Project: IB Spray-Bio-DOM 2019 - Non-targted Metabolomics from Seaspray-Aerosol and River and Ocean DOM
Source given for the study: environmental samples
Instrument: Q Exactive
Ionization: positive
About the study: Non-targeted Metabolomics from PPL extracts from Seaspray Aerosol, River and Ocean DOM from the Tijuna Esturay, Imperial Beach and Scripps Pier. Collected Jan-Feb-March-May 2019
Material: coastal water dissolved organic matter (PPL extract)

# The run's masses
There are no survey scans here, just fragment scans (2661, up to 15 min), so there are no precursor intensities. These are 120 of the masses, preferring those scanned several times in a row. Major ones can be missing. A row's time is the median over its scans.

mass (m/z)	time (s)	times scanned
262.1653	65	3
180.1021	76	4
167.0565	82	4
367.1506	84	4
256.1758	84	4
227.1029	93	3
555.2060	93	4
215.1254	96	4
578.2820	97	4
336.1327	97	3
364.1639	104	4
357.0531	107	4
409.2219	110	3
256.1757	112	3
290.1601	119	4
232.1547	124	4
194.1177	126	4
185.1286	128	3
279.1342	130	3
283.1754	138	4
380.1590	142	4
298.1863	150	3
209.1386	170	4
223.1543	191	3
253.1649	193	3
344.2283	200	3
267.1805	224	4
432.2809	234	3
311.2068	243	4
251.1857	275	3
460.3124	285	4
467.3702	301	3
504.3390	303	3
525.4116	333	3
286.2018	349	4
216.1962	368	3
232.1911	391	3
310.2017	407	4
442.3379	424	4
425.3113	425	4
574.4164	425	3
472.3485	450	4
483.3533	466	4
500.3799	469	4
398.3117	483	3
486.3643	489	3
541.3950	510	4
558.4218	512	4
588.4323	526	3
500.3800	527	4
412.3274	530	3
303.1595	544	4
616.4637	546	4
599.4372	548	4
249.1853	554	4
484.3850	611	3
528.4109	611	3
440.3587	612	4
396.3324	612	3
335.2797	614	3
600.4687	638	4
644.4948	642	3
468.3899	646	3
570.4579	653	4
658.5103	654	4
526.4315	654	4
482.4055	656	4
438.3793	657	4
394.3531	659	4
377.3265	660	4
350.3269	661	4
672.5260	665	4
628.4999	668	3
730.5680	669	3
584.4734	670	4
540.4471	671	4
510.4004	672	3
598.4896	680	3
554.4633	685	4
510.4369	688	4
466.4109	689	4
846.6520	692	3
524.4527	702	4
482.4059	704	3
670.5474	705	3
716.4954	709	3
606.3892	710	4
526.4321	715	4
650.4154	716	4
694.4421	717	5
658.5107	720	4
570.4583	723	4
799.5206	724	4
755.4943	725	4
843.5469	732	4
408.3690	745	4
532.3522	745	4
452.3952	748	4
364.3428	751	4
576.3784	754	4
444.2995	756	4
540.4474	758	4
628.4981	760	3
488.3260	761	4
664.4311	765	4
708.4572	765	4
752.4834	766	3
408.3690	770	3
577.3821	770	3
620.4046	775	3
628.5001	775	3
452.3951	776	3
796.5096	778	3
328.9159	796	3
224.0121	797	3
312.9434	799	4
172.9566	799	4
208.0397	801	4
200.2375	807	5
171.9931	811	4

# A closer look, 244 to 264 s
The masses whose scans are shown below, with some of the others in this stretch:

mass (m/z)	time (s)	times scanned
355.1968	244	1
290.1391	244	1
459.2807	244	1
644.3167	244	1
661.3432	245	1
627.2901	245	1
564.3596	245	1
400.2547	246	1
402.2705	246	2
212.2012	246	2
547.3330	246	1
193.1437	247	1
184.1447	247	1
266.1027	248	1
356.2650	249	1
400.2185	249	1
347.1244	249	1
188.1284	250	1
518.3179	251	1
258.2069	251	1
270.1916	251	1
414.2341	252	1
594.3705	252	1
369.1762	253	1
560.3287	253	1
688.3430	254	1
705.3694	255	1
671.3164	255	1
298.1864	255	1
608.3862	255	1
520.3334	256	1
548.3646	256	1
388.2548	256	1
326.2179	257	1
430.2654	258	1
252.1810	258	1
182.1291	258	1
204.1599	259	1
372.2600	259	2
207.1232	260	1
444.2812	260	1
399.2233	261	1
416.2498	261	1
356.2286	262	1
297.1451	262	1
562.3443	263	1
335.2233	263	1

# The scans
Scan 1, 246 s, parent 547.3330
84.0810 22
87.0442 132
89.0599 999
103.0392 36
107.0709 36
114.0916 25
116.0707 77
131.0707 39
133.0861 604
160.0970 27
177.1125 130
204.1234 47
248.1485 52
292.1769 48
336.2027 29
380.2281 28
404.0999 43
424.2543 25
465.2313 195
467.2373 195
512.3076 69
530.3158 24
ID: Likely dodecaethylene glycol, OCCOCCOCCOCCOCCOCCOCCOCCOCCOCCOCCOCCO (C24H50O13, [M+H]+). This scan alone may not settle the call. (p = 0.79).
Ranked candidates for C24H50O13 [M+H]+:
- 0.79 dodecaethylene glycol, OCCOCCOCCOCCOCCOCCOCCOCCOCCOCCOCCOCCO
- 0.21 other
Annotated peaks:
- 87.0442 C4H7O2+
- 89.0599 C4H9O2+
- 177.1125 C8H17O4+

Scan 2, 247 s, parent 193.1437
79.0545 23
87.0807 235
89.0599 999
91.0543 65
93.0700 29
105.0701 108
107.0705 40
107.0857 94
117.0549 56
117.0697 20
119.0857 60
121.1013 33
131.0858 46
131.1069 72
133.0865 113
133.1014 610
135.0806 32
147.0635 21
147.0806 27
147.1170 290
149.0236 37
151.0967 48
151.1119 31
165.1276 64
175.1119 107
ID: Likely 2-[2-(2-Propoxyethoxy)ethoxy]ethanol, CCCOCCOCCOCCO or a close isomer (C9H20O4, [M+H]+). (p = 0.71). Likely class: Organooxygen compounds.
Ranked candidates for C9H20O4 [M+H]+:
- 0.19 2-[2-(2-Propoxyethoxy)ethoxy]ethanol, CCCOCCOCCOCCO
- 0.81 other
Annotated peaks:
- 87.0807 C5H11O+ (loss of C4H10O3)
- 89.0599 C4H9O2+ (loss of C5H12O2)
- 91.0543 C7H7+
- 105.0701 C8H9+
- 107.0705 C4H11O3+ (loss of C5H10O)
- 107.0857 C8H11+
- 131.1069 C7H15O2+ (loss of C2H6O2)
- 151.0967 C6H15O4+ (loss of C3H6)

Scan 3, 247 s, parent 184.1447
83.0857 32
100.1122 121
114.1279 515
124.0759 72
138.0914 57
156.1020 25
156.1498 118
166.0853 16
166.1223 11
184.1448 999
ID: C9H18N3O+; most likely C9H17N3O as [M+H]+. No structure assigned. (p = 0.88). Likely class: Carboxylic acids and derivatives.
Ranked candidates for C9H17N3O [M+H]+:
- 0.16 CCCCCC1C(=O)N=C(N)N1C (in silico)
- 0.84 other
Annotated peaks:
- 83.0857 C6H11+ (loss of C3H7N3O)
- 100.1122 C6H14N+ (loss of C3H4N2O)
- 114.1279 C7H16N+ (loss of C2H2N2O)
- 124.0759 C7H10NO+ (loss of C2H8N2)
- 138.0914 C8H12NO+ (loss of CH6N2)
- 156.1498 C8H18N3+ (loss of CO)
- 184.1448 C9H18N3O+ precursor

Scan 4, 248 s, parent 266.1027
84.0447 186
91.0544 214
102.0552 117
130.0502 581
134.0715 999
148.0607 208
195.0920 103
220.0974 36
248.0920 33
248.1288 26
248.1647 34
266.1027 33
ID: C13H16NO5+; most likely C13H15NO5 as [M+H]+. No structure assigned. (p = 1.00). Likely class: Carboxylic acids and derivatives.
Ranked candidates for C13H15NO5 [M+H]+:
- 0.14 N-Phenylacetylglutamic acid, O=C(O)CCC(NC(=O)Cc1ccccc1)C(=O)O
- 0.86 other
Annotated peaks:
- 84.0447 C4H6NO+ (loss of C9H10O4)
- 91.0544 C7H7+ (loss of C6H9NO5)
- 102.0552 C4H8NO2+ (loss of C9H8O3)
- 130.0502 C5H8NO3+ (loss of C8H8O2)
- 148.0607 C5H10NO4+ (loss of C8H6O)
- 266.1027 C13H16NO5+ precursor

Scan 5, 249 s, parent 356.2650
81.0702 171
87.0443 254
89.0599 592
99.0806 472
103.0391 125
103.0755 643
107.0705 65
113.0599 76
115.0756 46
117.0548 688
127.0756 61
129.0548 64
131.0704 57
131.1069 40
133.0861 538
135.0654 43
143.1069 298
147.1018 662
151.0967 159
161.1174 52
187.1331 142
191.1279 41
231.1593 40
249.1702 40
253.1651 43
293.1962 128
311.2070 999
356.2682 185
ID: C16H38NO7+; most likely C16H34O7 as [M+NH4]+. No structure assigned. This scan alone may not settle the call. (p = 0.76).
Annotated peaks:
- 81.0702 C6H9+
- 87.0443 C4H7O2+
- 89.0599 C4H9O2+
- 99.0806 C6H11O+
- 103.0391 C4H7O3+
- 103.0755 C5H11O2+
- 107.0705 C4H11O3+
- 113.0599 C6H9O2+
- 115.0756 C6H11O2+
- 117.0548 C5H9O3+
- 127.0756 C7H11O2+
- 129.0548 C6H9O3+
- 131.0704 C6H11O3+
- 131.1069 C7H15O2+
- 135.0654 C5H11O4+
- 143.1069 C8H15O2+
- 147.1018 C7H15O3+
- 151.0967 C6H15O4+
- 161.1174 C8H17O3+
- 187.1331 C10H19O3+
- 191.1279 C9H19O4+
- 253.1651 C11H25O6+ (loss of C5H13NO)
- 293.1962 C14H29O6+
- 311.2070 C14H31O7+ (loss of C2H7N)
- 356.2682 C16H38NO7+ precursor

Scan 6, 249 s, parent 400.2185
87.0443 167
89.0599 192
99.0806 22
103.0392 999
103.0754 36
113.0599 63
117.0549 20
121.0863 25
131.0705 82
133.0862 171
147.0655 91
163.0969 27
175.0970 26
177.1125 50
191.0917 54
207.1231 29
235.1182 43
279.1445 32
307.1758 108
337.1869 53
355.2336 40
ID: Tentative composition C16H34NO10+. (p = 0.68).
Annotated peaks:
- 87.0443 C4H7O2+
- 89.0599 C4H9O2+
- 103.0392 C4H7O3+
- 113.0599 C6H9O2+
- 131.0705 C6H11O3+
- 147.0655 C6H11O4+
- 177.1125 C8H17O4+
- 191.0917 C8H15O5+
- 235.1182 C10H19O6+ (loss of C6H15NO4)
- 307.1758 C14H27O7+ (loss of C2H7NO3)
- 337.1869 C15H29O8+ (loss of CH5NO2)

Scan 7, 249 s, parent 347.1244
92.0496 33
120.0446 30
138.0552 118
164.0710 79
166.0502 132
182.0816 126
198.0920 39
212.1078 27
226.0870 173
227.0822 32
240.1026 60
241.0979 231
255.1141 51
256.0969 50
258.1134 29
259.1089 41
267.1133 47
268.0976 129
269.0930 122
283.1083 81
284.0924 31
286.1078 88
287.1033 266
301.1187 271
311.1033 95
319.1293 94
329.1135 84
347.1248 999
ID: C17H19N2O6+; most likely C17H18N2O6 as [M+H]+. No structure assigned. (p = 0.81).
Annotated peaks:
- 92.0496 C6H6N+
- 120.0446 C7H6NO+
- 138.0552 C7H8NO2+
- 164.0710 C9H10NO2+ (loss of C8H9NO4)
- 166.0502 C8H8NO3+ (loss of C9H11NO3)
- 182.0816 C9H12NO3+ (loss of C8H7NO3)
- 198.0920 C13H12NO+ (loss of C4H7NO5)
- 212.1078 C14H14NO+ (loss of C3H5NO5)
- 226.0870 C14H12NO2+ (loss of C3H7NO4)
- 227.0822 C13H11N2O2+ (loss of C4H8O4)
- 240.1026 C15H14NO2+ (loss of C2H5NO4)
- 241.0979 C14H13N2O2+ (loss of C3H6O4)
- 255.1141 C15H15N2O2+ (loss of C2H4O4)
- 256.0969 C15H14NO3+ (loss of C2H5NO3)
- 258.1134 C15H16NO3+ (loss of C2H3NO3)
- 259.1089 C14H15N2O3+ (loss of C3H4O3)
- 267.1133 C16H15N2O2+ (loss of CH4O4)
- 268.0976 C16H14NO3+ (loss of CH5NO3)
- 269.0930 C15H13N2O3+ (loss of C2H6O3)
- 283.1083 C16H15N2O3+ (loss of CH2O2 + H2O)
- 284.0924 C16H14NO4+ (loss of CH5NO2)
- 286.1078 C16H16NO4+ (loss of CH3NO2)
- 287.1033 C15H15N2O4+ (loss of C2H4O2)
- 301.1187 C16H17N2O4+ (loss of CH2O2)
- 311.1033 C17H15N2O4+ (loss of 2 H2O)
- 319.1293 C16H19N2O5+ (loss of CO)
- 329.1135 C17H17N2O5+ (loss of H2O)
- 347.1248 C17H19N2O6+ precursor

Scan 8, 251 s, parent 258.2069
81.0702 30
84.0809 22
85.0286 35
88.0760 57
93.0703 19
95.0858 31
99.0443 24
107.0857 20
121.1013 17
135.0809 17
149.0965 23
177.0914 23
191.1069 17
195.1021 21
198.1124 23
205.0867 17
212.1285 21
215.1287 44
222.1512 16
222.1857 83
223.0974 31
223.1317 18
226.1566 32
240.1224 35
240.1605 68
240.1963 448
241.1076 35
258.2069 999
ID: C14H28NO3+; most likely C14H27NO3 as [M+H]+. No structure assigned. (p = 0.79).
Annotated peaks:
- 81.0702 C6H9+ (loss of C8H19NO3)
- 84.0809 C5H10N+ (loss of C9H18O3)
- 85.0286 C4H5O2+ (loss of C10H23NO)
- 88.0760 C4H10NO+ (loss of C10H18O2)
- 93.0703 C7H9+
- 95.0858 C7H11+ (loss of C7H17NO3)
- 99.0443 C5H7O2+ (loss of C9H21NO)
- 107.0857 C8H11+
- 222.1857 C14H24NO+ (loss of 2 H2O)
- 240.1963 C14H26NO2+ (loss of H2O)
- 258.2069 C14H28NO3+ precursor

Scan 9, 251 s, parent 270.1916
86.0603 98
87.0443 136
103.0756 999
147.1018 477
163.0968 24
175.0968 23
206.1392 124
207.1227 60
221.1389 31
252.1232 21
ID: C11H28NO6+; most likely C11H24O6 as [M+NH4]+. No structure assigned. (p = 0.97). Likely class: Organooxygen compounds.
Ranked candidates for C11H24O6 [M+NH4]+:
- 0.33 1,1-dimethoxy-2-[2-[2-(2-methoxyethoxy)ethoxy]ethoxy]ethane, COCCOCCOCCOCC(OC)OC
- 0.31 2,5,8,11,14-Pentaoxahexadecan-16-ol, COCCOCCOCCOCCOCCO
- 0.36 other
Annotated peaks:
- 87.0443 C4H7O2+
- 103.0756 C5H11O2+
- 147.1018 C7H15O3+
- 206.1392 C9H20NO4+
- 207.1227 C9H19O5+

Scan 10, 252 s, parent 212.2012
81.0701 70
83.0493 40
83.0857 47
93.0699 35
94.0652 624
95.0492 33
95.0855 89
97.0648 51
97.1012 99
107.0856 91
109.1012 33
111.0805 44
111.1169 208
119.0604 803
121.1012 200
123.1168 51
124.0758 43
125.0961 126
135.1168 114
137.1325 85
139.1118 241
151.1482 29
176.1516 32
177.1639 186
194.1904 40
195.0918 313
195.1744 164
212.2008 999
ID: C13H26NO+; most likely C13H25NO as [M+H]+. No structure assigned. (p = 0.82).
Annotated peaks:
- 81.0701 C6H9+ (loss of C7H17NO)
- 83.0493 C5H7O+ (loss of C8H19N)
- 83.0857 C6H11+ (loss of C7H15NO)
- 93.0699 C7H9+
- 94.0652 C6H8N+
- 95.0492 C6H7O+
- 95.0855 C7H11+ (loss of C6H15NO)
- 97.0648 C6H9O+ (loss of C7H17N)
- 97.1012 C7H13+ (loss of C6H13NO)
- 107.0856 C8H11+
- 109.1012 C8H13+ (loss of C5H13NO)
- 111.0805 C7H11O+ (loss of C6H15N)
- 111.1169 C8H15+ (loss of C5H11NO)
- 123.1168 C9H15+ (loss of C4H11NO)
- 125.0961 C8H13O+ (loss of C5H13N)
- 135.1168 C10H15+
- 137.1325 C10H17+ (loss of C3H9NO)
- 139.1118 C9H15O+ (loss of C4H11N)
- 177.1639 C13H21+ (loss of H2O + NH3)
- 194.1904 C13H24N+ (loss of H2O)
- 195.1744 C13H23O+ (loss of NH3)
- 212.2008 C13H26NO+ precursor

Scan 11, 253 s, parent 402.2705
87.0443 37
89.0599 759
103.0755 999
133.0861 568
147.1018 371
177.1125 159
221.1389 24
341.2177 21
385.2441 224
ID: Likely COCCOCCOCCOCCOCCOCCOCCOCCO (C17H36O9, [M+NH4]+). (p = 0.77). Likely class: Organooxygen compounds.
Ranked candidates for C17H36O9 [M+NH4]+:
- 0.77 COCCOCCOCCOCCOCCOCCOCCOCCO
- 0.23 other
Annotated peaks:
- 89.0599 C4H9O2+
- 103.0755 C5H11O2+
- 147.1018 C7H15O3+
- 177.1125 C8H17O4+
- 385.2441 C17H37O9+ (loss of NH3)

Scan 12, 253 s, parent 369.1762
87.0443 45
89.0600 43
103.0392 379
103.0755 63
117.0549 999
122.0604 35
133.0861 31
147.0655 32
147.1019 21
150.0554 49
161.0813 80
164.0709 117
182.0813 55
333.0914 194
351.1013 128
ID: Tentatively COC(=O)COCCOCCOCCOCCOCCOCC(=O)O (C15H28O10, [M+H]+). (p = 0.62). Likely class: Carboxylic acids and derivatives.
Ranked candidates for C15H28O10 [M+H]+:
- 0.62 COC(=O)COCCOCCOCCOCCOCCOCC(=O)O
- 0.38 other
Annotated peaks:
- 87.0443 C4H7O2+
- 89.0600 C4H9O2+
- 103.0392 C4H7O3+
- 103.0755 C5H11O2+
- 117.0549 C5H9O3+
- 161.0813 C7H13O4+

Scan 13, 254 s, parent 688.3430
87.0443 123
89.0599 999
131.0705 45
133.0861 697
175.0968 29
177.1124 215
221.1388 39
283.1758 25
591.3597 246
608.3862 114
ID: Tentative composition C26H58NO17S+. (p = 0.61).
Ranked candidates for C26H54O17S [M+NH4]+:
- 0.49 O=S(=O)(O)OCCOCCOCCOCCOCCOCCOCCOCCOCCOCCOCCOCCOCCO
- 0.51 other
Annotated peaks:
- 87.0443 C4H7O2+
- 89.0599 C4H9O2+
- 131.0705 C6H11O3+
- 177.1124 C8H17O4+
- 591.3597 C26H55O14+ (loss of H3NO3S)

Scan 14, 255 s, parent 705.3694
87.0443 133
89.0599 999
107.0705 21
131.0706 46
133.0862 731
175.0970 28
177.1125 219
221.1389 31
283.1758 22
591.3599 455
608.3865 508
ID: By mass alone: 89.0599 C4H9O2+, 87.0443 C4H7O2+.

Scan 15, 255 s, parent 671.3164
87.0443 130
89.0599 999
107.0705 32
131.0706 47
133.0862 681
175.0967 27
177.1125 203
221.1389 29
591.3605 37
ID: C26H55O17S+; most likely C26H54O17S as [M+H]+. No structure assigned. (p = 0.81). Likely class: Organic sulfuric acids and derivatives.
Ranked candidates for C26H54O17S [M+H]+:
- 0.49 O=S(=O)(O)OCCOCCOCCOCCOCCOCCOCCOCCOCCOCCOCCOCCOCCO
- 0.51 other
Annotated peaks:
- 87.0443 C4H7O2+
- 89.0599 C4H9O2+
- 131.0706 C6H11O3+
- 177.1125 C8H17O4+

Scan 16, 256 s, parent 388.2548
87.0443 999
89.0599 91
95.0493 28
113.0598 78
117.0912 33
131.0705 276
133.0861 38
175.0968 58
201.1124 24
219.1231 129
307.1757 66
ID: Tentatively Octaethylene glycol, OCCOCCOCCOCCOCCOCCOCCOCCO (C16H34O9, [M+NH4]+). (p = 0.66). Likely class: Organooxygen compounds.
Ranked candidates for C16H34O9 [M+NH4]+:
- 0.66 Octaethylene glycol, OCCOCCOCCOCCOCCOCCOCCOCCO
- 0.34 other
Annotated peaks:
- 87.0443 C4H7O2+
- 89.0599 C4H9O2+
- 113.0598 C6H9O2+
- 131.0705 C6H11O3+
- 175.0968 C8H15O4+
- 307.1757 C14H27O7+

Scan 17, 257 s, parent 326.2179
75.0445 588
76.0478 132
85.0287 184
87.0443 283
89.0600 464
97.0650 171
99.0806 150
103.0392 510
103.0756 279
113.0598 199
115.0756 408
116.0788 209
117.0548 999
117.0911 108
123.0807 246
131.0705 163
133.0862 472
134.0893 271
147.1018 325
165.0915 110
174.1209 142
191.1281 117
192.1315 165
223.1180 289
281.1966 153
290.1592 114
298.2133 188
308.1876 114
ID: C14H32NO7+; most likely C14H28O7 as [M+NH4]+. No structure assigned. (p = 0.77).
Annotated peaks:
- 75.0445 C3H7O2+
- 85.0287 C4H5O2+
- 87.0443 C4H7O2+
- 89.0600 C4H9O2+
- 97.0650 C6H9O+
- 99.0806 C6H11O+
- 103.0392 C4H7O3+
- 103.0756 C5H11O2+
- 113.0598 C6H9O2+
- 115.0756 C6H11O2+
- 117.0548 C5H9O3+
- 117.0911 C6H13O2+
- 123.0807 C8H11O+
- 131.0705 C6H11O3+
- 147.1018 C7H15O3+ (loss of C7H17NO4)
- 165.0915 C10H13O2+
- 191.1281 C9H19O4+ (loss of C5H13NO3)
- 223.1180 C9H19O6+ (loss of C5H13NO)
- 281.1966 C13H29O6+ (loss of CH3NO)

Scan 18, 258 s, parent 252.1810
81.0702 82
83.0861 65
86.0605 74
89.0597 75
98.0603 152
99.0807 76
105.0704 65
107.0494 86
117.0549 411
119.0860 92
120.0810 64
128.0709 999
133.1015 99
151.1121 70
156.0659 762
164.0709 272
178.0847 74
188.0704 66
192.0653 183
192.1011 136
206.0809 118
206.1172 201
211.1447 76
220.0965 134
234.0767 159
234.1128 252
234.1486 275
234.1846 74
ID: Tentative composition C11H26NO5+. Another ion of the same compound would help confirm this.

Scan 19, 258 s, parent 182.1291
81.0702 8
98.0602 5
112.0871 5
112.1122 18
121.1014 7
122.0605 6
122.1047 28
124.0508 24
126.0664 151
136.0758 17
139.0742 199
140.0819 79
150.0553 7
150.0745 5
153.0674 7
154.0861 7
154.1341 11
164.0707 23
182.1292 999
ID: C9H16N3O+; most likely C9H15N3O as [M+H]+. No structure assigned. (p = 0.88).
Annotated peaks:
- 112.1122 C7H14N+ (loss of C2H2N2O)
- 124.0508 C5H6N3O+ (loss of C4H10)
- 126.0664 C5H8N3O+ (loss of C4H8)
- 136.0758 C8H10NO+ (loss of CH6N2)
- 139.0742 C6H9N3O+•
- 140.0819 C6H10N3O+ (loss of C3H6)
- 154.1341 C8H16N3+ (loss of CO)
- 182.1292 C9H16N3O+ precursor

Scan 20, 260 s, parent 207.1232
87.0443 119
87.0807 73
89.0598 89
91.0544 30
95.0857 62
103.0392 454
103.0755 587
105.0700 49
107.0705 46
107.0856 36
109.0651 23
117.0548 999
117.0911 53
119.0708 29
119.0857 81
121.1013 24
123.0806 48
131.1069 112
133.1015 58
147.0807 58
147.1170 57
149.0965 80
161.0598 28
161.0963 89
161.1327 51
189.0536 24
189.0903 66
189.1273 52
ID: C9H19O5+; most likely C9H18O5 as [M+H]+. No structure assigned. (p = 0.93).
Annotated peaks:
- 87.0443 C4H7O2+ (loss of C5H12O3)
- 87.0807 C5H11O+ (loss of C4H8O4)
- 89.0598 C4H9O2+ (loss of C5H10O3)
- 95.0857 C7H11+
- 103.0392 C4H7O3+ (loss of C5H12O2)
- 103.0755 C5H11O2+ (loss of C4H8O3)
- 105.0700 C8H9+
- 107.0705 C4H11O3+ (loss of C5H8O2)
- 117.0548 C5H9O3+ (loss of C4H10O2)
- 117.0911 C6H13O2+ (loss of C3H6O3)
- 123.0806 C8H11O+
- 131.1069 C7H15O2+ (loss of C2H4O3)

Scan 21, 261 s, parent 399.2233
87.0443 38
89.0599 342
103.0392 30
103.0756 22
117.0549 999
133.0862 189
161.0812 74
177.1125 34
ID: Tentatively COC(=O)COCCOCCOCCOCCOCCOCCOCCO (C17H34O10, [M+H]+). (p = 0.60). Likely class: Carboxylic acids and derivatives.
Ranked candidates for C17H34O10 [M+H]+:
- 0.60 COC(=O)COCCOCCOCCOCCOCCOCCOCCO
- 0.05 O=C(O)CCOCCOCCOCCOCCOCCOCCOCCO
- 0.35 other
Annotated peaks:
- 89.0599 C4H9O2+
- 117.0549 C5H9O3+
- 161.0812 C7H13O4+

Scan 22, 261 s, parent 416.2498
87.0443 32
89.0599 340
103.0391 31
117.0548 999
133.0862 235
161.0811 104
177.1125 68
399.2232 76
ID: Appears at about the same time as scan 21, and the two masses fit one molecule, C17H34O10, as [M+H]+ there and [M+NH4]+ here. [M+NH4]+ of C17H34O10; a weak lead is COC(=O)COCCOCCOCCOCCOCCOCCOCCO or something close to it. (p = 0.52). Likely class: Carboxylic acids and derivatives.
Ranked candidates for C17H34O10 [M+NH4]+:
- 0.38 COC(=O)COCCOCCOCCOCCOCCOCCOCCO
- 0.62 other
Annotated peaks:
- 89.0599 C4H9O2+
- 117.0548 C5H9O3+
- 161.0811 C7H13O4+
- 177.1125 C8H17O4+
- 399.2232 C17H35O10+ (loss of NH3)

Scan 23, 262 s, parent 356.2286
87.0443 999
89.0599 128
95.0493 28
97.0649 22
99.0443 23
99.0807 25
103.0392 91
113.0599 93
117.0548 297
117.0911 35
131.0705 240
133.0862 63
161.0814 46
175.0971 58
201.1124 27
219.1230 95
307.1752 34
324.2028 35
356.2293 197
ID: C15H34NO8+; most likely C15H30O8 as [M+NH4]+. No structure assigned. (p = 0.87).
Annotated peaks:
- 87.0443 C4H7O2+
- 89.0599 C4H9O2+
- 103.0392 C4H7O3+
- 113.0599 C6H9O2+
- 117.0548 C5H9O3+
- 131.0705 C6H11O3+
- 161.0814 C7H13O4+
- 175.0971 C8H15O4+
- 356.2293 C15H34NO8+ precursor

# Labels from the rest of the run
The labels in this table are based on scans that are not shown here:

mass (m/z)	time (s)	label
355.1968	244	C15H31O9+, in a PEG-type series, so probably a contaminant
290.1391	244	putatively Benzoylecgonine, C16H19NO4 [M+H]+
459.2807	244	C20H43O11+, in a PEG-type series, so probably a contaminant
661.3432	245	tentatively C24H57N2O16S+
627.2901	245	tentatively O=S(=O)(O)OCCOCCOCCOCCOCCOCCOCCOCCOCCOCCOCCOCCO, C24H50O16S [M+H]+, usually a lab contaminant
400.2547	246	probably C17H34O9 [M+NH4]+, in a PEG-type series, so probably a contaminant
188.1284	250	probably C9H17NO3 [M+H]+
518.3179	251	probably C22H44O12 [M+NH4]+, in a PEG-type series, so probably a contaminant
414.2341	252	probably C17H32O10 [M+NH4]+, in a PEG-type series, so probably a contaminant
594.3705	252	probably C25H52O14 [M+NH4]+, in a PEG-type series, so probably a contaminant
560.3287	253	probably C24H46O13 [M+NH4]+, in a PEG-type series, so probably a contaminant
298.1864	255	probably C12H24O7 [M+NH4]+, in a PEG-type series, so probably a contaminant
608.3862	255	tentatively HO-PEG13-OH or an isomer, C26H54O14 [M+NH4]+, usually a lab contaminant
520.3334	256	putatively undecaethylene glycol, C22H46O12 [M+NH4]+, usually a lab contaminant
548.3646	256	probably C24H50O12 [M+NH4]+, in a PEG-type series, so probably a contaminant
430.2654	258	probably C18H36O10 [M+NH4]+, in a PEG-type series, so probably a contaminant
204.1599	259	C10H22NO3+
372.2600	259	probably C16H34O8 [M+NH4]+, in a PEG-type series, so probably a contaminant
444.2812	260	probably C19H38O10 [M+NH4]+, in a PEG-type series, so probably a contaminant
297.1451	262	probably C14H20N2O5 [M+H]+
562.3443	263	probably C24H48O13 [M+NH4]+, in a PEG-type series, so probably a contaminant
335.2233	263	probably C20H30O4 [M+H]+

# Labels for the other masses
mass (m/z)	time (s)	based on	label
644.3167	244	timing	probably [M+NH4]+ of the molecule that gives 627.2901 (C24H50O16S), usually a lab contaminant
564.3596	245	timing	probably [M+NH4]+ of the molecule that gives 547.3330 (likely dodecaethylene glycol), usually a lab contaminant
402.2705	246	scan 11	likely COCCOCCOCCOCCOCCOCCOCCOCCO, C17H36O9 [M+NH4]+, usually a lab contaminant
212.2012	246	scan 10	probably C13H25NO [M+H]+
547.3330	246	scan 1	likely dodecaethylene glycol, C24H50O13 [M+H]+, usually a lab contaminant
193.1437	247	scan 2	likely 2-[2-(2-Propoxyethoxy)ethoxy]ethanol or an isomer, C9H20O4 [M+H]+, usually a lab contaminant
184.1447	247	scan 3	probably C9H17N3O [M+H]+
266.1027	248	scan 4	probably C13H15NO5 [M+H]+
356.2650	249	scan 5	probably C16H34O7 [M+NH4]+
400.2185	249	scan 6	tentatively C16H34NO10+
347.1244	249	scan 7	probably C17H18N2O6 [M+H]+
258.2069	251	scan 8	probably C14H27NO3 [M+H]+
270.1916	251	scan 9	probably C11H24O6 [M+NH4]+
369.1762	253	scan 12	tentatively COC(=O)COCCOCCOCCOCCOCCOCC(=O)O, C15H28O10 [M+H]+, usually a lab contaminant
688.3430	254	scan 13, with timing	probably [M+NH4]+ of the molecule that gives 671.3164 (C26H54O17S)
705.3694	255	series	likely an ethoxylated polymer, in a series with steps of C2H4O
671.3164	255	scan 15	probably C26H54O17S [M+H]+
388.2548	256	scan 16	tentatively Octaethylene glycol, C16H34O9 [M+NH4]+, usually a lab contaminant
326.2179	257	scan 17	probably C14H28O7 [M+NH4]+
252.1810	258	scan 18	tentatively C11H26NO5+
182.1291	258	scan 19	probably C9H15N3O [M+H]+
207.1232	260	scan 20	probably C9H18O5 [M+H]+
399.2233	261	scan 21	tentatively COC(=O)COCCOCCOCCOCCOCCOCCOCCO, C17H34O10 [M+H]+, usually a lab contaminant
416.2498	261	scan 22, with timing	probably [M+NH4]+ of the molecule that gives 399.2233 (tentatively COC(=O)COCCOCCOCCOCCOCCOCCOCCO), usually a lab contaminant
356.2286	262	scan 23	probably C15H30O8 [M+NH4]+, in a PEG-type series, so probably a contaminant

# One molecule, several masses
- At 245 s, 2 masses probably come from one molecule, tentatively O=S(=O)(O)OCCOCCOCCOCCOCCOCCOCCOCCOCCOCCOCCOCCO (C24H50O16S), usually a lab contaminant: 627.2901 [M+H]+ and 644.3167 [M+NH4]+.
- At 246 s, 2 masses probably come from one molecule, likely dodecaethylene glycol (C24H50O13), usually a lab contaminant: 547.3330 [M+H]+ and 564.3596 [M+NH4]+.
- At 255 s, 2 masses probably come from one molecule, C26H54O17S: 671.3164 [M+H]+ and 688.3430 [M+NH4]+.
- At 261 s, 2 masses probably come from one molecule, tentatively COC(=O)COCCOCCOCCOCCOCCOCCOCCO (C17H34O10), usually a lab contaminant: 399.2233 [M+H]+ and 416.2498 [M+NH4]+.